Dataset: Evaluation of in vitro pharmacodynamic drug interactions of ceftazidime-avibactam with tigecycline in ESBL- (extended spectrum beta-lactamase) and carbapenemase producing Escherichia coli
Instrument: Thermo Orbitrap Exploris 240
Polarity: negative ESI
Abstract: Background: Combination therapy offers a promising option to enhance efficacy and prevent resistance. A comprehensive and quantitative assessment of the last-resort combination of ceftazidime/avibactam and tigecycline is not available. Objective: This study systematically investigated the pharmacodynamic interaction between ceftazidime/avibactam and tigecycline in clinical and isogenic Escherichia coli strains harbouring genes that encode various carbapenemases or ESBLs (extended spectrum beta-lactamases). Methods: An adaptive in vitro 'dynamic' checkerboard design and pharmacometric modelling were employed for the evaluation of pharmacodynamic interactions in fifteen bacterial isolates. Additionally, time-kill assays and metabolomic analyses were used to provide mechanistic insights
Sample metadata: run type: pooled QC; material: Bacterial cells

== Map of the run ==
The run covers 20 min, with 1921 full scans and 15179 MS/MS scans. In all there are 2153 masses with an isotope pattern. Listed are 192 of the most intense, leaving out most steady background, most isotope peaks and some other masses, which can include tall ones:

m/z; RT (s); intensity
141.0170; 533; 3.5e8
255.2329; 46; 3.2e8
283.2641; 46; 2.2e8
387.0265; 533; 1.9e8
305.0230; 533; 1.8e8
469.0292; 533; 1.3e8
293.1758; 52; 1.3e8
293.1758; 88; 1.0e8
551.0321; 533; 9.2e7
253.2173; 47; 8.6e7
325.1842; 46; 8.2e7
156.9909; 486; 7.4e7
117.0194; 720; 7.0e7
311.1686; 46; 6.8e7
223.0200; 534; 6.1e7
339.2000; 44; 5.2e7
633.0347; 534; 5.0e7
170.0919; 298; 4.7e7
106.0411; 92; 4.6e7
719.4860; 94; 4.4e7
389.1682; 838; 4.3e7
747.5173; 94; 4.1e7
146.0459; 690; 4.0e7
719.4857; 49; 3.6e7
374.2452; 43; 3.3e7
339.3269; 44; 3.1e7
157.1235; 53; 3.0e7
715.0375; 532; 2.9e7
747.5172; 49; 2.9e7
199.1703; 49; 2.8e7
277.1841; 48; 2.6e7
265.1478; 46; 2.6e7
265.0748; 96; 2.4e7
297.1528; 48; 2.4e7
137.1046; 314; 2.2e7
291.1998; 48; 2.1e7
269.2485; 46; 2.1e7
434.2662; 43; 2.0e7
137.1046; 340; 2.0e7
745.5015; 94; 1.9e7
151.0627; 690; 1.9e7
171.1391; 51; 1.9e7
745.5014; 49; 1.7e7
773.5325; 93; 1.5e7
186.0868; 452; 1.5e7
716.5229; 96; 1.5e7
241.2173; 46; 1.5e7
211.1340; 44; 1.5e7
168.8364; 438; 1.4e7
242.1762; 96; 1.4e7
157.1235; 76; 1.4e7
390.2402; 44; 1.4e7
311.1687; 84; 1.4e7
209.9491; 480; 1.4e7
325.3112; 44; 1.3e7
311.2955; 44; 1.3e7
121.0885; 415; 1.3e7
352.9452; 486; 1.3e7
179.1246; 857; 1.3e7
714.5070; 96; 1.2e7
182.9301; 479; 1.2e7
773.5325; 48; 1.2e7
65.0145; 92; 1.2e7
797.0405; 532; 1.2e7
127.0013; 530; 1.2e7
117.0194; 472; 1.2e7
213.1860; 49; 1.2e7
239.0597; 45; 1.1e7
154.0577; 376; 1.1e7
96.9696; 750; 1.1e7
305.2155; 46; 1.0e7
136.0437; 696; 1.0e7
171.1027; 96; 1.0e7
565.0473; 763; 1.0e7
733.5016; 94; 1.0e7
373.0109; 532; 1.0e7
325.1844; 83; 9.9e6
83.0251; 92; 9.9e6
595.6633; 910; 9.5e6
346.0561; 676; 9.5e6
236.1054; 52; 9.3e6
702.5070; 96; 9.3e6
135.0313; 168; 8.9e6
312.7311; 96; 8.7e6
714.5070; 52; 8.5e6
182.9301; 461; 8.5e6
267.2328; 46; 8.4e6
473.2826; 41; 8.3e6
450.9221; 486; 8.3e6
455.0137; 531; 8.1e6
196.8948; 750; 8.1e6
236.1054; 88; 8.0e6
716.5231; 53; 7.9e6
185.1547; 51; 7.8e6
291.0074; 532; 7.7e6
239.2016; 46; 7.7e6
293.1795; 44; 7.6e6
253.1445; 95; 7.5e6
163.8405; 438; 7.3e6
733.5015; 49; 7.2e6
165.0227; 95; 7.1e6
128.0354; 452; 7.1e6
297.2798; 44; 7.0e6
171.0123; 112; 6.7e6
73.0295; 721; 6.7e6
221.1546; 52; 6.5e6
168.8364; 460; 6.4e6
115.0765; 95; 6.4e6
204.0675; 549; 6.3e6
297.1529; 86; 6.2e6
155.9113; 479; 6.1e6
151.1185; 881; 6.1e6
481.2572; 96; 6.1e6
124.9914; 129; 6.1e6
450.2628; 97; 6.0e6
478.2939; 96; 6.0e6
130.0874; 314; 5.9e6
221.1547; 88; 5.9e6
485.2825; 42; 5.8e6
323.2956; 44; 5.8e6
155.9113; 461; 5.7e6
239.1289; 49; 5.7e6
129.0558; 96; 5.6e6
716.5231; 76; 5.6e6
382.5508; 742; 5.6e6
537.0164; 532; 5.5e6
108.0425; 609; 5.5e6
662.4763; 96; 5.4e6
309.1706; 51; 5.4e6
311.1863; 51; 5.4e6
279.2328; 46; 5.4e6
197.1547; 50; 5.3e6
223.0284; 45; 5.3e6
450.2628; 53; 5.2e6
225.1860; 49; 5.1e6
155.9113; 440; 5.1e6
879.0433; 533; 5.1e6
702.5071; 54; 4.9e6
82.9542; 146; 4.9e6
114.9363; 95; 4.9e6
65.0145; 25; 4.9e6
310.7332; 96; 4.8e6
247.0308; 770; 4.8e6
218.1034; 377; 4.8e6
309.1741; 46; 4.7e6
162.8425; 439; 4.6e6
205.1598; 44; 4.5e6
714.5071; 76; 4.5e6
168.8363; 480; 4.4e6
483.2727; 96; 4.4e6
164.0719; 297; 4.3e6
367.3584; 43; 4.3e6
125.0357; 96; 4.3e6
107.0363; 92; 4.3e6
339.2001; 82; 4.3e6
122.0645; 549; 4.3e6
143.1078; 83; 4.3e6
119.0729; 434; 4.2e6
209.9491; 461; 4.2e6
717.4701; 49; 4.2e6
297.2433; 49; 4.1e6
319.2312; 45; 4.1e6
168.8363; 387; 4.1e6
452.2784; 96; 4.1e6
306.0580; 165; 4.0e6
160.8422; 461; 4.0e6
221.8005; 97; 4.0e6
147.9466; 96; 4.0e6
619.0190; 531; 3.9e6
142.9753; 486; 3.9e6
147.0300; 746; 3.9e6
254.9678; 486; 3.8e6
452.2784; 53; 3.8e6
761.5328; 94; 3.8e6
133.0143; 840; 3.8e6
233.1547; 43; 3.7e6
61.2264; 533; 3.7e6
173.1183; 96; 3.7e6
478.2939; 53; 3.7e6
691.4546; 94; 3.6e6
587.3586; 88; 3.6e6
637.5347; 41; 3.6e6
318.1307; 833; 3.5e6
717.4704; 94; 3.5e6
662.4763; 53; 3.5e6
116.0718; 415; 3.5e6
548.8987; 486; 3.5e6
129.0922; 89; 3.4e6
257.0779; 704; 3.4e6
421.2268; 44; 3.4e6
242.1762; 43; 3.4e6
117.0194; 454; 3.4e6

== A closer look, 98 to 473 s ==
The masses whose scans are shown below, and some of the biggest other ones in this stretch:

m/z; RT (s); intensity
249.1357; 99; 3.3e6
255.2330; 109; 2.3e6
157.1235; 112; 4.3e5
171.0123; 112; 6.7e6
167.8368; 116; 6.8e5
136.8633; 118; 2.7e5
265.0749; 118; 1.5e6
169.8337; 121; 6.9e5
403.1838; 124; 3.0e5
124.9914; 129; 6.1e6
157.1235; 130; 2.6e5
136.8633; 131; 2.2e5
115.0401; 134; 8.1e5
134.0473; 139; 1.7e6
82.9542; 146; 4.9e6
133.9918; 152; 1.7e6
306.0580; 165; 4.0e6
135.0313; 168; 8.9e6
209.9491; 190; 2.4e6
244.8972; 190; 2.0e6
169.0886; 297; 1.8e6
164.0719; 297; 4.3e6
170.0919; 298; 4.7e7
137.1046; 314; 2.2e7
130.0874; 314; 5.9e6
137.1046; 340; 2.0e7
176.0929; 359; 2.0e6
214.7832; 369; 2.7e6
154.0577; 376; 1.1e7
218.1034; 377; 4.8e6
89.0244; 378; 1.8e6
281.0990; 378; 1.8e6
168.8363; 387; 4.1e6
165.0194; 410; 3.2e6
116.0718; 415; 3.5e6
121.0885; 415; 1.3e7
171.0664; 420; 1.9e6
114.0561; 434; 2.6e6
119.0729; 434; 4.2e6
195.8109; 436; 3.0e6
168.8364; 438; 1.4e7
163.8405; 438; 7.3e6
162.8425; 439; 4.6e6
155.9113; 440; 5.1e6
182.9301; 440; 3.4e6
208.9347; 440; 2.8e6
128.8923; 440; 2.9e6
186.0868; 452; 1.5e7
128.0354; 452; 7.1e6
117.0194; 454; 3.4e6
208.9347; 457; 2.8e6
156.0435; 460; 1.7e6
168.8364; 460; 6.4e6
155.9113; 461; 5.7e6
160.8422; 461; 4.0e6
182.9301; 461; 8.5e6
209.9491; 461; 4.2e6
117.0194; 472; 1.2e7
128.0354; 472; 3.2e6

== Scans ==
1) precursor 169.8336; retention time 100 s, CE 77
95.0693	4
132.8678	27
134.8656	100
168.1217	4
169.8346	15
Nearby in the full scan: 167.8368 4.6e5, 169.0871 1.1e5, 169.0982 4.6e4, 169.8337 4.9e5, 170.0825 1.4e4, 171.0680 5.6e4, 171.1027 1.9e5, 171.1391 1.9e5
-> Reads as inorganic or metal-containing ion.

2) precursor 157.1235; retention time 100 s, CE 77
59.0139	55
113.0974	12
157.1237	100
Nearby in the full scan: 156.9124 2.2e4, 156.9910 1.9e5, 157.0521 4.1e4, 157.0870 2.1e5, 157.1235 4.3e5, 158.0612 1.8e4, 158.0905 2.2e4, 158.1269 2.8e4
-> Ion C9H17O2-, likely [M-H]- of C9H18O2; structure open. The spectrum may be mixed.
Peak formulas, by exact mass:
59.0139: C2H3O2- (C7H14 lost)
113.0974: C7H13O- (C2H4O lost)
157.1237: precursor

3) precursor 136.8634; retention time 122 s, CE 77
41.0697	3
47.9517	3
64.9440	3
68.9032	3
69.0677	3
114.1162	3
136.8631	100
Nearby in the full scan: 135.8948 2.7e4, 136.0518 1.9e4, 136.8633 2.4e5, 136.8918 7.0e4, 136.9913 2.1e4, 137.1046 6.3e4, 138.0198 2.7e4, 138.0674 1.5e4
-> Reads as inorganic or metal-containing ion. A better scan would help confirm this.

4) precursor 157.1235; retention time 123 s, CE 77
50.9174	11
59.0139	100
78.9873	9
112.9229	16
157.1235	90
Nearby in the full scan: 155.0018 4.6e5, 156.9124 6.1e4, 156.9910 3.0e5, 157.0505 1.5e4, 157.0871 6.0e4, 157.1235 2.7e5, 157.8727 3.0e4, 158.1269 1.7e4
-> Ion C9H17O2-, likely [M-H]- of C9H18O2; structure open. The spectrum may be mixed.
Peak formulas, by exact mass:
59.0139: C2H3O2- (C7H14 lost)
157.1235: precursor
Chance of each structure for C9H18O2 [M-H]-:
28% Heptyl acetate, CCCCCCCOC(C)=O
72% none of these

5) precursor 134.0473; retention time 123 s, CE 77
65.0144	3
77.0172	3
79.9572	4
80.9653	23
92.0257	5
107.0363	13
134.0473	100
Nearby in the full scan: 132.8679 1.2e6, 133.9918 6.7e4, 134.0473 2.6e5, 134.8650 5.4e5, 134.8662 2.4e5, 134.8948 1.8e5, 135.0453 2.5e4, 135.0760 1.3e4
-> Ion formula C5H4N5-; adduct and structure open.

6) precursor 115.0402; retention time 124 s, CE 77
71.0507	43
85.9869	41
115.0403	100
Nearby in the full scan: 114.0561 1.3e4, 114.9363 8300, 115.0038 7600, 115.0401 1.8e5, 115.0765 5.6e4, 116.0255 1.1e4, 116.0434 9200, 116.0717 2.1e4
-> Ion formula C5H7O3-; adduct and structure open. A better scan would help confirm this.
Peak formulas, by exact mass:
71.0507: C4H7O- (CO2 lost)
115.0403: precursor
Chance of each structure for C5H8O3 [M-H]-:
10% 5-oxopentanoate, O=CCCCC(=O)O
3% 3-Oxopentanoic acid, CCC(=O)CC(=O)O
87% none of these

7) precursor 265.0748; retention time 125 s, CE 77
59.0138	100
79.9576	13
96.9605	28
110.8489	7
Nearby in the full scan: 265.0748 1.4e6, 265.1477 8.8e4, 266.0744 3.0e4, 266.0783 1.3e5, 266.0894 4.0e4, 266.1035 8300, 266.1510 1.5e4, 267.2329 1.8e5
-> Ion C10H17O6S-, likely [M-H]- of C10H18O6S; structure open. A better scan would help confirm this.
Peak formulas, by exact mass:
59.0138: C2H3O2-
96.9605: HO4S- (C10H16O2 lost)

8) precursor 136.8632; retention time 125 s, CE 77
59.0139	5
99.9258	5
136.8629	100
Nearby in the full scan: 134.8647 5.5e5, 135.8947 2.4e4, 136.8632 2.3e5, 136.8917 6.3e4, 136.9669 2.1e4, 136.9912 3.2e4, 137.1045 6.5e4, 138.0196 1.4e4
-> Reads as inorganic or metal-containing ion. A better scan would help confirm this.

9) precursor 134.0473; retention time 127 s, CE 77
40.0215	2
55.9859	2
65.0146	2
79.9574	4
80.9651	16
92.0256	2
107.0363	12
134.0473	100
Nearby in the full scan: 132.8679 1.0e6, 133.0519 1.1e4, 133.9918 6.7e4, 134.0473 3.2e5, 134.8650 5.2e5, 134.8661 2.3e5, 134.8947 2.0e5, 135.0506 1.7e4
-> Ion formula C5H4N5-; adduct and structure open.

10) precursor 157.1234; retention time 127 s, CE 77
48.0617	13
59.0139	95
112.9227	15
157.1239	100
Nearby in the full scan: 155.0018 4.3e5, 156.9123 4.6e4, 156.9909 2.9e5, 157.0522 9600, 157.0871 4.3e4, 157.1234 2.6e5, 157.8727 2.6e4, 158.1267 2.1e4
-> Ion C9H17O2-, likely [M-H]- of C9H18O2; structure open. The spectrum may be mixed.
Peak formulas, by exact mass:
59.0139: C2H3O2- (C7H14 lost)
157.1239: precursor
Chance of each structure for C9H18O2 [M-H]-:
28% Heptyl acetate, CCCCCCCOC(C)=O
72% none of these

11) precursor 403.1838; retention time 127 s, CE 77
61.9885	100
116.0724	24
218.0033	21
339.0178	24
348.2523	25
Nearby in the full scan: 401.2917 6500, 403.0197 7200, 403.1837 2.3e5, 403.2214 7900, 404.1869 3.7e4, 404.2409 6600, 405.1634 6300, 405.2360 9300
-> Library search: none. Ranked ion formulas (unconfirmed): C16H27N4O8-, score 0.10.

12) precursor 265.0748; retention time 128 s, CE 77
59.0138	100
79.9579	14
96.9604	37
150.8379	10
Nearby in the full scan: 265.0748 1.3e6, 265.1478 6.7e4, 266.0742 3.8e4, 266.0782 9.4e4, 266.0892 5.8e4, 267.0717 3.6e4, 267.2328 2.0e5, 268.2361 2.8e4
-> Ion C10H17O6S-, likely [M-H]- of C10H18O6S; structure open. A better scan would help confirm this.
Peak formulas, by exact mass:
59.0138: C2H3O2-
96.9604: HO4S- (C10H16O2 lost)

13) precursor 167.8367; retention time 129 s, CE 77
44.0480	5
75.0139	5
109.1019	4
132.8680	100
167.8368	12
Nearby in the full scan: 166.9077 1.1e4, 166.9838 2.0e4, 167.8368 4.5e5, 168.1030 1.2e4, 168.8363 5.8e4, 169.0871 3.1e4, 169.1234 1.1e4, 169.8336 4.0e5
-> Reads as inorganic or metal-containing ion.

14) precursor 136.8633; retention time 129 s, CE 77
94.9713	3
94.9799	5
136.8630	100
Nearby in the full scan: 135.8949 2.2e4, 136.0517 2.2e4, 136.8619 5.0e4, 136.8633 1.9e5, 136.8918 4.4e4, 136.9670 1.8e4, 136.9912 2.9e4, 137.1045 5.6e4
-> Reads as inorganic or metal-containing ion. A better scan would help confirm this. The spectrum may be mixed.

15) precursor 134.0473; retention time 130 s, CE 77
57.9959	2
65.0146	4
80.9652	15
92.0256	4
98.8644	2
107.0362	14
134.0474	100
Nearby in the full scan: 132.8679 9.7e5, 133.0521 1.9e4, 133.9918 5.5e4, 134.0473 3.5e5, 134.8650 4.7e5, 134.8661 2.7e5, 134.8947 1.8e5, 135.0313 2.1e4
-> Ion formula C5H4N5-; adduct and structure open.
Peak formulas, by exact mass:
65.0146: C3HN2- (C2H3N3 lost)
92.0256: C4H2N3- (CH2N2 lost)
107.0362: C4H3N4- (HCN lost)
134.0474: precursor

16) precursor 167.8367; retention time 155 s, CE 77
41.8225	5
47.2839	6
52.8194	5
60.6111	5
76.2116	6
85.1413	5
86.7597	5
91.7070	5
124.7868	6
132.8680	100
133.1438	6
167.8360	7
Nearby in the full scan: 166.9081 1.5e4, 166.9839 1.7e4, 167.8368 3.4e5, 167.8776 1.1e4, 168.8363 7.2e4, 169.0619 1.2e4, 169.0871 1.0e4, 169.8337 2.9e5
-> Reads as inorganic or metal-containing ion. A better scan would help confirm this.

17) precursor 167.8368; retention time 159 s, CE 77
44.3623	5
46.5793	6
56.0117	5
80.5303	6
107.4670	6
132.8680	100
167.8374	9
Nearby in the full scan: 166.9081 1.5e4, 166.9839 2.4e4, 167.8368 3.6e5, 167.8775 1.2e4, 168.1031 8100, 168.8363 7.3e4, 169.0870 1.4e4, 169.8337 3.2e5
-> Reads as inorganic or metal-containing ion. A better scan would help confirm this.

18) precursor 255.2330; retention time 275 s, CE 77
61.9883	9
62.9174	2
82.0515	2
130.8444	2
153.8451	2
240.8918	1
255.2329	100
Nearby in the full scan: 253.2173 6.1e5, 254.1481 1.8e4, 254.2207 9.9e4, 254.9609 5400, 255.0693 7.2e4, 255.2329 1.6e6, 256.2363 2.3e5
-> Best ion formula, uncertain: C16H31O2-.

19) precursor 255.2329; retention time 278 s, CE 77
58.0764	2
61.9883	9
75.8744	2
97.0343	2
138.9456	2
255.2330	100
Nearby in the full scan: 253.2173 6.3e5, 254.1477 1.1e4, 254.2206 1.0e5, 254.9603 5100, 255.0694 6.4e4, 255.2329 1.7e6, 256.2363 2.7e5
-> Ion formula C16H31O2-; adduct and structure open.

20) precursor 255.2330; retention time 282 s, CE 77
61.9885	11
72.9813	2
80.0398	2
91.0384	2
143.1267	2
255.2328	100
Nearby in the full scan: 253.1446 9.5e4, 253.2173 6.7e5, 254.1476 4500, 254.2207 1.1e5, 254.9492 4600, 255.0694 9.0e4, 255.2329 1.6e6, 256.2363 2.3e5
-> Best ion formula, uncertain: C16H31O2-.

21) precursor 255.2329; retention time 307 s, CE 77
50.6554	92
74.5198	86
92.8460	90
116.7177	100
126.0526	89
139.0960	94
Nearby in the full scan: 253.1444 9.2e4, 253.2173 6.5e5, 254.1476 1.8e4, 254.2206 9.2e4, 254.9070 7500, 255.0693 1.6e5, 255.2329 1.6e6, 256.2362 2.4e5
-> Ion formula C16H31O2-; adduct and structure open. A better scan would help confirm this. Much of the strong signal is not assigned to this ion.

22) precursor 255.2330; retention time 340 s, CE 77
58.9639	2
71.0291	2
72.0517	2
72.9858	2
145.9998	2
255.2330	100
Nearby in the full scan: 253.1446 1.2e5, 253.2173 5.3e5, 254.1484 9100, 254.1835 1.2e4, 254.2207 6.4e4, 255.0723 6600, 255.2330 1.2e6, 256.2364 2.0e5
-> Ion formula C16H31O2-; adduct and structure open.

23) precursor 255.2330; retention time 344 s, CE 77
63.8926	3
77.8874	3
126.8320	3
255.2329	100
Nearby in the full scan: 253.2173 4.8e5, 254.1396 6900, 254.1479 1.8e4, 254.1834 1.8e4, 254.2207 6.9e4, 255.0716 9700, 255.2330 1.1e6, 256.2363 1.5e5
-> Ion formula C16H31O2-; adduct and structure open.

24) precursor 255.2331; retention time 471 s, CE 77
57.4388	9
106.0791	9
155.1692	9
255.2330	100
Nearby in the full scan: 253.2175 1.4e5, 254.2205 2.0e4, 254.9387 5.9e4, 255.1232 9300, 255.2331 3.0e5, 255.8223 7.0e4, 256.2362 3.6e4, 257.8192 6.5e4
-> Ion formula C16H31O2-; adduct and structure open. A better scan would help confirm this.

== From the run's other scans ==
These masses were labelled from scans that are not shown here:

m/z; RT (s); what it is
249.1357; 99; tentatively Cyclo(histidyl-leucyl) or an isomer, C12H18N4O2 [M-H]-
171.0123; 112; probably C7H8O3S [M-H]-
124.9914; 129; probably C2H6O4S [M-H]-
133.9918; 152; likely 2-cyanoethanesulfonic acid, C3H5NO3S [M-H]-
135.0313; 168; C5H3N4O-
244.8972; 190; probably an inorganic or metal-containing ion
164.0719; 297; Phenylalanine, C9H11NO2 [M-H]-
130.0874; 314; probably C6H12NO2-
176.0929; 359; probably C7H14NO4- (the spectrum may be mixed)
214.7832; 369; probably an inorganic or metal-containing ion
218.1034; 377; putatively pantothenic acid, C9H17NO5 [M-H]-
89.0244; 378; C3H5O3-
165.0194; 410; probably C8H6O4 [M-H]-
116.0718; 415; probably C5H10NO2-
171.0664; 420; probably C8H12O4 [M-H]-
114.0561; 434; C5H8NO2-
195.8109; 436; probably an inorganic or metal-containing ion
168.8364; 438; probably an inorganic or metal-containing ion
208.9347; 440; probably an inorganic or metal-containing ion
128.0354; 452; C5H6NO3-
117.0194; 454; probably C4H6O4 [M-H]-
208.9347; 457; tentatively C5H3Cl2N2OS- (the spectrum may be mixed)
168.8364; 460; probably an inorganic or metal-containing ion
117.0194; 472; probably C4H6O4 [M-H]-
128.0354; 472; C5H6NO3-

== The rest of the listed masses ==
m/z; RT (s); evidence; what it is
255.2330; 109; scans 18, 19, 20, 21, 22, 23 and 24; tentatively C16H31O2-
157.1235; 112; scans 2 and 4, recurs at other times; probably C9H18O2 [M-H]- (the spectrum may be mixed) (perhaps background, or a peak's tail)
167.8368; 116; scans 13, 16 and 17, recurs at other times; probably an inorganic or metal-containing ion (perhaps background, or a peak's tail)
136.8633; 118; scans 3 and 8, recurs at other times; probably an inorganic or metal-containing ion (perhaps background, or a peak's tail)
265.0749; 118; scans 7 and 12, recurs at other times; probably C10H18O6S [M-H]- (perhaps background, or a peak's tail)
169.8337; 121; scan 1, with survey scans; probably an isotope peak of 167.8368
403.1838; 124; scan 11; unknown
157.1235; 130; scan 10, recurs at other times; probably C9H18O2 [M-H]- (the spectrum may be mixed) (perhaps background, or a peak's tail)
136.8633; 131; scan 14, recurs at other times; probably an inorganic or metal-containing ion (perhaps background, or a peak's tail)
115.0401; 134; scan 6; probably C5H7O3-
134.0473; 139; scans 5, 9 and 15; probably C5H4N5-
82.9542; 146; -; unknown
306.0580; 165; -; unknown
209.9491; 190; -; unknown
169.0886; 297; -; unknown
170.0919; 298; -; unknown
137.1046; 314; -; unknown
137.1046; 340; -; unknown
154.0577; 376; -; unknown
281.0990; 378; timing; probably [M+NO3]- of the molecule that gives 218.1034 (putatively pantothenic acid)
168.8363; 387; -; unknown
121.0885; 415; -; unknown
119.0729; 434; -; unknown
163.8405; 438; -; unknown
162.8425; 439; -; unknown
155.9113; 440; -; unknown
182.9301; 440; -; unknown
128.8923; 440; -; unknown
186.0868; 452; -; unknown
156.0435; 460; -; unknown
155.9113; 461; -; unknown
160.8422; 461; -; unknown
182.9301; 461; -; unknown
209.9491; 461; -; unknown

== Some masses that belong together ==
- At 377 s, 2 masses probably come from one molecule, putatively pantothenic acid (C9H17NO5): 218.1034 [M-H]- and 281.0990 [M+NO3]-.